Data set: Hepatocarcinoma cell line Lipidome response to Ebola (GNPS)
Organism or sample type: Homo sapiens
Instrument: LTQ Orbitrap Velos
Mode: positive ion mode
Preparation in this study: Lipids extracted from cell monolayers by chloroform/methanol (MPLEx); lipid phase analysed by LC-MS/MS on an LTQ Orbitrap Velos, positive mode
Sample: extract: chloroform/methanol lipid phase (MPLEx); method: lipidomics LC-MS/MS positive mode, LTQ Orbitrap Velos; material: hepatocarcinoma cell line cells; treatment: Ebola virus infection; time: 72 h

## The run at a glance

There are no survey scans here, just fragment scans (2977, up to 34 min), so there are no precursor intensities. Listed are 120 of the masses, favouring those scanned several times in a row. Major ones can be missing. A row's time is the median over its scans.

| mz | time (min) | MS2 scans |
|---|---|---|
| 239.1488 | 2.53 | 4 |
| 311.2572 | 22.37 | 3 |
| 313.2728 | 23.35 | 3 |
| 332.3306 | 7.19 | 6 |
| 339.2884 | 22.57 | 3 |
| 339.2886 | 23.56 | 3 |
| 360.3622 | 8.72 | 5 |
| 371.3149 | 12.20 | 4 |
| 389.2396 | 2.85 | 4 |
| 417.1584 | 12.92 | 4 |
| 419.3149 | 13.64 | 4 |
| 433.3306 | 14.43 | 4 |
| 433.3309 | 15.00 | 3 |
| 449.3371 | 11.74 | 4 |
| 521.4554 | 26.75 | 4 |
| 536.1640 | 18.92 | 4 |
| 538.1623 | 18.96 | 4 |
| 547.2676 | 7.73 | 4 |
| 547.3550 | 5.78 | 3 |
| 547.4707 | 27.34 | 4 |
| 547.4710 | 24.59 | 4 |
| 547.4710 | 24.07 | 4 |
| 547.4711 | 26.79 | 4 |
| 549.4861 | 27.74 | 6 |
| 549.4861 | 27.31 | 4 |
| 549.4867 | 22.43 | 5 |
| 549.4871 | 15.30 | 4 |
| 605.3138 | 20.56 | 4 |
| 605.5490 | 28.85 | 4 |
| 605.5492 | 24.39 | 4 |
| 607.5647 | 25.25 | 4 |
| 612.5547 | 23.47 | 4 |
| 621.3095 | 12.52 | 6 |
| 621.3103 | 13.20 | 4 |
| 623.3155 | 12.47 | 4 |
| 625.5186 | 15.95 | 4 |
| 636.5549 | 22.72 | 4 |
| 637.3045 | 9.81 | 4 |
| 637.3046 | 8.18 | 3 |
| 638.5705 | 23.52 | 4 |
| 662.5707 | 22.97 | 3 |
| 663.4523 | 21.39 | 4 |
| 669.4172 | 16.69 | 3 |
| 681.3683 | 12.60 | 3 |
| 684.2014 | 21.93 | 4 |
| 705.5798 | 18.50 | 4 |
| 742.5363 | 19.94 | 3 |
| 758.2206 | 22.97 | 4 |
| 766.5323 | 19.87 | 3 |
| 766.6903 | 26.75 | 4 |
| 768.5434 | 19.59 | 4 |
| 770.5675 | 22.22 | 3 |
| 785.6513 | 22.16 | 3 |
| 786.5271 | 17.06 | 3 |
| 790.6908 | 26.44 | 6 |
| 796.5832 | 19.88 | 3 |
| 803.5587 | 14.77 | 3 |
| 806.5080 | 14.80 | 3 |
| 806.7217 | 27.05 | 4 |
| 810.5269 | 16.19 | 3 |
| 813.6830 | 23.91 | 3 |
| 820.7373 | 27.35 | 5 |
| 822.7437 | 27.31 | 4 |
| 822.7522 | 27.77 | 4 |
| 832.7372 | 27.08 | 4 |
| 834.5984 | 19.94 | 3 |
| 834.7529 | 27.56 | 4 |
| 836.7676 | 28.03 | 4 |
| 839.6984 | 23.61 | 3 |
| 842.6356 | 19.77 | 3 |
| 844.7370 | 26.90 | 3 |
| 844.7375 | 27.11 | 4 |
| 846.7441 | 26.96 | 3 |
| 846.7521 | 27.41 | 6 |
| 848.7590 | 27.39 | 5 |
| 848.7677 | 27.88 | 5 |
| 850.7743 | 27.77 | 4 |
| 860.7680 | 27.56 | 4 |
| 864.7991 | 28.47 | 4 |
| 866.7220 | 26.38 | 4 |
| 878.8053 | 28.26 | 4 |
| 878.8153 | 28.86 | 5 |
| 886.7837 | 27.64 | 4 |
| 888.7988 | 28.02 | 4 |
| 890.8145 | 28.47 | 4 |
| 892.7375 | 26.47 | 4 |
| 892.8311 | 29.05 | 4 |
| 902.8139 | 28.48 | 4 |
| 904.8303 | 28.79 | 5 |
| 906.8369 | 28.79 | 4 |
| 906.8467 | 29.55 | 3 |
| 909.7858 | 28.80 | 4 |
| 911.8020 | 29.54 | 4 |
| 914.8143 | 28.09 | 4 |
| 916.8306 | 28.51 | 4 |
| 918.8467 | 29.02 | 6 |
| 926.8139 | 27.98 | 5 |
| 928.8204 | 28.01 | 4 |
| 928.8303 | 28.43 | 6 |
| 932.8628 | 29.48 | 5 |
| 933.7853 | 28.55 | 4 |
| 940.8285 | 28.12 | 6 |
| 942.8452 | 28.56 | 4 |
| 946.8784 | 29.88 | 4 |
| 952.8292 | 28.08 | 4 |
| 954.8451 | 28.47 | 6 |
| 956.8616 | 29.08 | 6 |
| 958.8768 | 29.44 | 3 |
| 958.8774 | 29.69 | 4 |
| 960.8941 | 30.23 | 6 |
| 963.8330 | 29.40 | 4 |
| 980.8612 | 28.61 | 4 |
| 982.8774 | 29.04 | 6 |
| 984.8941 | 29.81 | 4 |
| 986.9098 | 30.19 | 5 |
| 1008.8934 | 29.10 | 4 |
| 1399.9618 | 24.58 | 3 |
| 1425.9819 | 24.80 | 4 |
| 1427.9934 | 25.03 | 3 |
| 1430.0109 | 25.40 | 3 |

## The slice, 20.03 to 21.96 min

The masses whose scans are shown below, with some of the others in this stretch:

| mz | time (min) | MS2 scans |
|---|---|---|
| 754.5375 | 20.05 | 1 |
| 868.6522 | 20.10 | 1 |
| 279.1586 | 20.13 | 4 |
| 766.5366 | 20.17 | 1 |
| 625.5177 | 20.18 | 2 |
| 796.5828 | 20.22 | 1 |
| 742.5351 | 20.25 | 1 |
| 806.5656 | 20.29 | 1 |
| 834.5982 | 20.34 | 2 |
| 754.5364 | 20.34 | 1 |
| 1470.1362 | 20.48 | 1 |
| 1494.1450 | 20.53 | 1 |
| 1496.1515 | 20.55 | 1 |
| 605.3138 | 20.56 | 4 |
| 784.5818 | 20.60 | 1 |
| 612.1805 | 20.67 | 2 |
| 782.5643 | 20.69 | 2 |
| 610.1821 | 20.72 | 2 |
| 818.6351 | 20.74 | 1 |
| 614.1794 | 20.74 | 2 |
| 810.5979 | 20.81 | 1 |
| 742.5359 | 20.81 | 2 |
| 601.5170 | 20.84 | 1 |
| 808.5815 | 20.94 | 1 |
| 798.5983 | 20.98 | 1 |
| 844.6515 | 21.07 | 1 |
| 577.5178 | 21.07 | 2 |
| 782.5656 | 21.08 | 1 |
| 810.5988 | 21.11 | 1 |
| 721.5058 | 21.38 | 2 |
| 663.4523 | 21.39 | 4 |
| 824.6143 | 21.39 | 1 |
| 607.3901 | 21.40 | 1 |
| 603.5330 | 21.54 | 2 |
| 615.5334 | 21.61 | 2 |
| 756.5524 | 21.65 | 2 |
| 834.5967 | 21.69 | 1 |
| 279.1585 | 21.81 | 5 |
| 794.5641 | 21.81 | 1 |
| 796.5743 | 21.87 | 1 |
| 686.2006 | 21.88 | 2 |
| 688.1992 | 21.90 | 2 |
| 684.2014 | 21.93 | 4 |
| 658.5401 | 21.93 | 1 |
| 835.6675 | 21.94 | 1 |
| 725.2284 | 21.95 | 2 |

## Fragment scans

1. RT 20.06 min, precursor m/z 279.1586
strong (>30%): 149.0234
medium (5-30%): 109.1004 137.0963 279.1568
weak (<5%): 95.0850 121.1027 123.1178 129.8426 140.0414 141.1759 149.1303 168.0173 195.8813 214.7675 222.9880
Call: Ion C16H23O4+, likely [M+H]+ of C16H22O4; structure open. Estimated probability 0.89. Likely class: Benzene and substituted derivatives. A better scan would help confirm this.
Chance of each structure for C16H22O4 [M+H]+: Dibutyl phthalate, CCCCOC(=O)c1ccccc1C(=O)OCCCC: 29%; Diisobutyl phthalate, CC(C)COC(=O)c1ccccc1C(=O)OCC(C)C: 4%; Octyl hydrogen phthalate, CCCCCCCCOC(=O)c1ccccc1C(=O)O: 4%; something else: 63%
Fragment ions: 109.1004 = C8H13+ (C8H10O4 lost); 137.0963 = C9H13O+ (C7H10O3 lost); 149.0234 = C8H5O3+ (C8H18O lost); 279.1568 = C16H23O4+ precursor

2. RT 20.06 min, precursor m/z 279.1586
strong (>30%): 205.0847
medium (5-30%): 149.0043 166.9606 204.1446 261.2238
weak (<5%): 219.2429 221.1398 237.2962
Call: Ion formula C16H23O4+; adduct and structure open. A better scan would help confirm this.

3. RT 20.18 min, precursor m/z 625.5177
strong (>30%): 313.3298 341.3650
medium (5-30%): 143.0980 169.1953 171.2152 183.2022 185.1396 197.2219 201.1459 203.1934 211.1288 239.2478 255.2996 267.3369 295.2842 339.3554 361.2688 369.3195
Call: Ion formula C41H69O4+; adduct and structure open. A better scan would help confirm this. Much of the strong signal is not assigned to this ion.

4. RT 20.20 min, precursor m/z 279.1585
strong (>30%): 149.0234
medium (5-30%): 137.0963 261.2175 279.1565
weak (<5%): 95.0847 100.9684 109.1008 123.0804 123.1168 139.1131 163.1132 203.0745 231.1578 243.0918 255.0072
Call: [M+H]+ of C16H22O4; a weak lead is Dibutyl phthalate, CCCCOC(=O)c1ccccc1C(=O)OCCCC or something close to it. Estimated probability 0.50. Likely class: Benzene and substituted derivatives.
Fragment ions: 137.0963 = C9H13O+ (C7H10O3 lost); 149.0234 = C8H5O3+ (C8H18O lost); 279.1565 = C16H23O4+ precursor

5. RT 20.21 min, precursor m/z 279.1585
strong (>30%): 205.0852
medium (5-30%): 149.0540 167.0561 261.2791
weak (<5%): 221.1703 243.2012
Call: Ion C16H23O4+, likely [M+H]+ of C16H22O4; structure open. Estimated probability 0.80.
Chance of each structure for C16H22O4 [M+H]+: Dibutyl phthalate, CCCCOC(=O)c1ccccc1C(=O)OCCCC: 28%; something else: 72%
Fragment ions: 205.0852 = C12H13O3+ (C4H10O lost)

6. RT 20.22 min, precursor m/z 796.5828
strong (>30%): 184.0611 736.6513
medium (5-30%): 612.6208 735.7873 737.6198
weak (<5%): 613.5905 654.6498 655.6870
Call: Ion formula probably C45H83NO8P+.
Fragment ions: 184.0611 = C8H10NO4+

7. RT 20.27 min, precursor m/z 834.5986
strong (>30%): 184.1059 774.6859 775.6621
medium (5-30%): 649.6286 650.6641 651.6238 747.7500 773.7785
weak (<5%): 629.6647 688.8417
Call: Ion formula probably C48H85NO8P+. Much of the strong signal is not assigned to this ion.

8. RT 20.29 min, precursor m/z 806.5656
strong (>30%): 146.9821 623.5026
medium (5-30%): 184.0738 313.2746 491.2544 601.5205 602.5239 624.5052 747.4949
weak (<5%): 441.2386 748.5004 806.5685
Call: Ion formula probably C44H82NNaO8P+. Estimated probability 0.74. Likely class: Glycerophospholipids.
Fragment ions: 146.9821 = C2H5NaO4P+; 313.2746 = C19H37O3+; 491.2544 = C25H41NaO6P+; 601.5205 = C39H69O4+; 747.4949 = C41H73NaO8P+ (C3H9N lost); 806.5685 = C44H82NNaO8P+ precursor

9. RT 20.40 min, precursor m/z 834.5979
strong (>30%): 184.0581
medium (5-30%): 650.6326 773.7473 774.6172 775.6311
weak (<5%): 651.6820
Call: Ion formula probably C48H85NO8P+. A better scan would help confirm this.

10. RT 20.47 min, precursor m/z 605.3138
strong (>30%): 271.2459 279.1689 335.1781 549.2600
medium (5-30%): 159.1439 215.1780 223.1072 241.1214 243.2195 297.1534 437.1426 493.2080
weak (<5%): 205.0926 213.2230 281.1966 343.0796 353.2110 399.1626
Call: Ion formula C33H51O6P2+; adduct and structure open. A better scan would help confirm this. Much of the strong signal is not assigned to this ion.

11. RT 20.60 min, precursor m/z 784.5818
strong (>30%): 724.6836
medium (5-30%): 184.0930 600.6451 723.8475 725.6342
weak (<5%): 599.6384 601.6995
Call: Ion formula probably C44H83NO8P+. A better scan would help confirm this. Much of the strong signal is not assigned to this ion.

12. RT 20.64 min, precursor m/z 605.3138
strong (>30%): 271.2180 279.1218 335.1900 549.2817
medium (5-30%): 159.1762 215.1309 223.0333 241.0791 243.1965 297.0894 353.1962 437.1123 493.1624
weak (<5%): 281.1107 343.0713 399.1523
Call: Ion formula C33H51O6P2+; adduct and structure open. A better scan would help confirm this.

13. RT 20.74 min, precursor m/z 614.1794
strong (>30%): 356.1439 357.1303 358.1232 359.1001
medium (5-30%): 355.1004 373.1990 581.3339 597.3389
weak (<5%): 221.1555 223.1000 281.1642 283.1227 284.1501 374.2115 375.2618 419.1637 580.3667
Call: Candidate ion formulas, none certain: C29H32N3O10S+, score 0.13.

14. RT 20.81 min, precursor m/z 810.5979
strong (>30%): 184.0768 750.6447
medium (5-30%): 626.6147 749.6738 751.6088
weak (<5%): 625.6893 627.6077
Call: Ion formula probably C46H85NO8P+.

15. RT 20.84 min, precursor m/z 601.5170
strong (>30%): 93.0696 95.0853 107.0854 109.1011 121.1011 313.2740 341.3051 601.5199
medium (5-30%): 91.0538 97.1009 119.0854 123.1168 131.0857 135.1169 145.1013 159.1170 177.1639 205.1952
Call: Ion formula probably C39H69O4+.
Fragment ions: 91.0538 = C7H7+; 93.0696 = C7H9+; 95.0853 = C7H11+; 97.1009 = C7H13+; 107.0854 = C8H11+; 109.1011 = C8H13+; 119.0854 = C9H11+; 121.1011 = C9H13+; 123.1168 = C9H15+; 131.0857 = C10H11+; 135.1169 = C10H15+; 145.1013 = C11H13+; 159.1170 = C12H15+; 177.1639 = C13H21+; 205.1952 = C15H25+; 313.2740 = C19H37O3+; 341.3051 = C21H41O3+; 601.5199 = C39H69O4+ precursor

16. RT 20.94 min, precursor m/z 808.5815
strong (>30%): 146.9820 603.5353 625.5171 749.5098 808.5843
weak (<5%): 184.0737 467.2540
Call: Ion formula probably C44H84NNaO8P+. Estimated probability 0.64. Likely class: Glycerophospholipids.
Fragment ions: 146.9820 = C2H5NaO4P+; 467.2540 = C23H41NaO6P+; 603.5353 = C39H71O4+; 749.5098 = C41H75NaO8P+ (C3H9N lost); 808.5843 = C44H84NNaO8P+ precursor

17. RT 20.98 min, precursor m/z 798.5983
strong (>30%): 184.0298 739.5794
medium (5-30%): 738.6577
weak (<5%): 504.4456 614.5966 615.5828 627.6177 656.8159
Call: Ion formula probably C45H85NO8P+. Estimated probability 0.90. Likely class: Glycerophospholipids. A better scan would help confirm this.

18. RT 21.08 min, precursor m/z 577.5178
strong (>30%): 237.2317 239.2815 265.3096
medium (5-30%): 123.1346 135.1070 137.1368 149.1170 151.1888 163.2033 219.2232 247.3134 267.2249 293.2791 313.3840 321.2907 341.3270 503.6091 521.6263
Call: Ion formula C37H69O4+; adduct and structure open. A better scan would help confirm this. Much of the strong signal is not assigned to this ion.

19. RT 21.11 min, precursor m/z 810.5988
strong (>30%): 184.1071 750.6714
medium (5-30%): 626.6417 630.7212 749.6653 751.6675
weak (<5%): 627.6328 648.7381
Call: Ion formula probably C46H85NO8P+. A better scan would help confirm this. Much of the strong signal is not assigned to this ion.

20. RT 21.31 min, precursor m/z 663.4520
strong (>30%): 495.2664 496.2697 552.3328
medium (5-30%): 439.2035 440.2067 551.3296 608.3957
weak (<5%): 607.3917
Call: Likely Tris(2,4-di-tert-butylphenyl)phosphate, CC(C)(C)c1ccc(OP(=O)(Oc2ccc(C(C)(C)C)cc2C(C)(C)C)Oc2ccc(C(C)(C)C)cc2C(C)(C)C)c(C(C)(C)C)c1 (C42H63O4P, [M+H]+).

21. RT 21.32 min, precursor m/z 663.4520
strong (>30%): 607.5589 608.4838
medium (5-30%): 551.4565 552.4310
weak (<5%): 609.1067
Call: Ion formula C42H64O4P+; adduct and structure open. A better scan would help confirm this.

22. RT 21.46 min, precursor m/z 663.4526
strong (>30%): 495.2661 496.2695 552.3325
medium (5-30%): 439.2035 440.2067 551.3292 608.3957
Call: Ion formula C42H64O4P+; adduct and structure open. A better scan would help confirm this.

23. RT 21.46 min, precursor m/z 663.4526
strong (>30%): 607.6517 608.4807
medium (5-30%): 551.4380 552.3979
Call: Ion formula probably C42H64O4P+. A better scan would help confirm this.

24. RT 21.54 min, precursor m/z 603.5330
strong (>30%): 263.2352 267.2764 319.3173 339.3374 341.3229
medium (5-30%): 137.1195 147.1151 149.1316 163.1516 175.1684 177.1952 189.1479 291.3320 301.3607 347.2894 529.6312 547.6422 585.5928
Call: Ion formula probably C39H71O4+.

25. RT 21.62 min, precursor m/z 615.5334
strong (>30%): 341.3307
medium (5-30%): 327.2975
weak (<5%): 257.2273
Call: Ion formula probably C40H71O4+. A better scan would help confirm this. Much of the strong signal is not assigned to this ion.

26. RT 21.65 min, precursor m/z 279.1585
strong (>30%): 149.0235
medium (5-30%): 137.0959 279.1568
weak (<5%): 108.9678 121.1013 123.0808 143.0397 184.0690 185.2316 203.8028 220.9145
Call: [M+H]+ of C16H22O4; a weak lead is Dibutyl phthalate, CCCCOC(=O)c1ccccc1C(=O)OCCCC or something close to it. Estimated probability 0.50. Likely class: Benzene and substituted derivatives.
Fragment ions: 137.0959 = C9H13O+ (C7H10O3 lost); 149.0235 = C8H5O3+ (C8H18O lost); 279.1568 = C16H23O4+ precursor

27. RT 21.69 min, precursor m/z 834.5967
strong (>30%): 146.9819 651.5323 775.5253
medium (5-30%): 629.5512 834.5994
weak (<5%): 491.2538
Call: Ion formula probably C46H86NNaO8P+. Estimated probability 0.59. Likely class: Glycerophospholipids.
Fragment ions: 146.9819 = C2H5NaO4P+; 629.5512 = C41H73O4+; 775.5253 = C43H77NaO8P+ (C3H9N lost); 834.5994 = C46H86NNaO8P+ precursor

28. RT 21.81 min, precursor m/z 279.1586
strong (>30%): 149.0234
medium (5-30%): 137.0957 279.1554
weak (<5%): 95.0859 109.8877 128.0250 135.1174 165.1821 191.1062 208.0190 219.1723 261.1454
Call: [M+H]+ of C16H22O4; a weak lead is Dibutyl phthalate, CCCCOC(=O)c1ccccc1C(=O)OCCCC or something close to it. Estimated probability 0.51. Likely class: Benzene and substituted derivatives.
Fragment ions: 137.0957 = C9H13O+ (C7H10O3 lost); 149.0234 = C8H5O3+ (C8H18O lost)

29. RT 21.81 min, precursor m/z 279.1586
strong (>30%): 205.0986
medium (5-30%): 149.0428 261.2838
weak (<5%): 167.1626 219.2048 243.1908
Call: Ion formula C16H23O4+; adduct and structure open. A better scan would help confirm this. Much of the strong signal is not assigned to this ion.

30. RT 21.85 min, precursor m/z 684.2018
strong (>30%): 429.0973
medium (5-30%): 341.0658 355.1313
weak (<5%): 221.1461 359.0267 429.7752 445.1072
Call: Reads as siloxane background ion. A better scan would help confirm this. Estimated probability 0.93.

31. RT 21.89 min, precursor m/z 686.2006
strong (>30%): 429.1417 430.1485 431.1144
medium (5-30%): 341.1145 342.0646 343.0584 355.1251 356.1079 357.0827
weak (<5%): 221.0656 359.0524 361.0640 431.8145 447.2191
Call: Reads as siloxane background ion. A better scan would help confirm this. Estimated probability 0.93.

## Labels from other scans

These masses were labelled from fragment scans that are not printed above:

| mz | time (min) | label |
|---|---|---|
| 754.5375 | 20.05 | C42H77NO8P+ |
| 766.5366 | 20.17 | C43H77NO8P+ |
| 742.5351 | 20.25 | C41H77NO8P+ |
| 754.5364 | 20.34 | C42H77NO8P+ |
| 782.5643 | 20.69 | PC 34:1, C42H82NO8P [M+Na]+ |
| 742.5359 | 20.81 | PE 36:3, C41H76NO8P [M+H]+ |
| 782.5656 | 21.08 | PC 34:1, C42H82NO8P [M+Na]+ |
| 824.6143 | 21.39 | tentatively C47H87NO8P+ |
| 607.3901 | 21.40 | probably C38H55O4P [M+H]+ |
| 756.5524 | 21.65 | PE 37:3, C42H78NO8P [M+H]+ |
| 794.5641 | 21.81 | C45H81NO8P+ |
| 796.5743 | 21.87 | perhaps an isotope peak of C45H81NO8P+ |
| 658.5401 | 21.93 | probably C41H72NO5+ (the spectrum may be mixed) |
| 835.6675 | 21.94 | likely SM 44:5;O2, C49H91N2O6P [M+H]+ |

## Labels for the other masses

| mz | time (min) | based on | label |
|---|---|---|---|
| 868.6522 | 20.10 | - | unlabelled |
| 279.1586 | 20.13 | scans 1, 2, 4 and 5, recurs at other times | tentatively Dibutyl phthalate or an isomer, C16H22O4 [M+H]+, usually a lab contaminant (perhaps background, or a peak's tail) |
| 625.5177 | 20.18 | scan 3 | probably C41H69O4+ (the spectrum may be mixed) |
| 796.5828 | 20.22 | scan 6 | tentatively C45H83NO8P+ |
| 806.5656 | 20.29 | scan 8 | tentatively C44H82NNaO8P+ |
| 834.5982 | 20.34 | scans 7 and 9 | tentatively C48H85NO8P+ (the spectrum may be mixed) |
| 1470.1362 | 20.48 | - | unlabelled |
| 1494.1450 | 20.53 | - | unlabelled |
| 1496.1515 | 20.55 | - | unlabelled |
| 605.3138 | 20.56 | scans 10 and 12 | probably C33H51O6P2+ (the spectrum may be mixed) |
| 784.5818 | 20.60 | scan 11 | tentatively C44H83NO8P+ (the spectrum may be mixed) |
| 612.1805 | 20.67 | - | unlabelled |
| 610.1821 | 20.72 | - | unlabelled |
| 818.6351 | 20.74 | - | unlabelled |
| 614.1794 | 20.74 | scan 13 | unlabelled |
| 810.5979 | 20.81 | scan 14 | tentatively C46H85NO8P+ |
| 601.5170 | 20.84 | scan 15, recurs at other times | tentatively C39H69O4+ (perhaps background, or a peak's tail) |
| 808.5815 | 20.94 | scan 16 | tentatively C44H84NNaO8P+ |
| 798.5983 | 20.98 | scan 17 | tentatively C45H85NO8P+ |
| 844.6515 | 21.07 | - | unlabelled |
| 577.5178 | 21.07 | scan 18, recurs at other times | probably C37H69O4+ (the spectrum may be mixed) (perhaps background, or a peak's tail) |
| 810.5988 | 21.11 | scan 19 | tentatively C46H85NO8P+ (the spectrum may be mixed) |
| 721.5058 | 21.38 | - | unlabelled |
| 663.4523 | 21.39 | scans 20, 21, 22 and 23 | likely Tris(2,4-di-tert-butylphenyl)phosphate, C42H63O4P [M+H]+, usually a lab contaminant |
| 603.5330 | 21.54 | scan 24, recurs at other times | tentatively C39H71O4+ (perhaps background, or a peak's tail) |
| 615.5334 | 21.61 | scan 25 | tentatively C40H71O4+ (the spectrum may be mixed) |
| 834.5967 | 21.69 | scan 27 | tentatively C46H86NNaO8P+ |
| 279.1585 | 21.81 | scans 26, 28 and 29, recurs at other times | tentatively Dibutyl phthalate or an isomer, C16H22O4 [M+H]+, usually a lab contaminant (perhaps background, or a peak's tail) |
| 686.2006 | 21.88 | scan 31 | probably a siloxane background ion |
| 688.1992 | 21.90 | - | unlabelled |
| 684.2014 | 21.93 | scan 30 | probably a siloxane background ion |
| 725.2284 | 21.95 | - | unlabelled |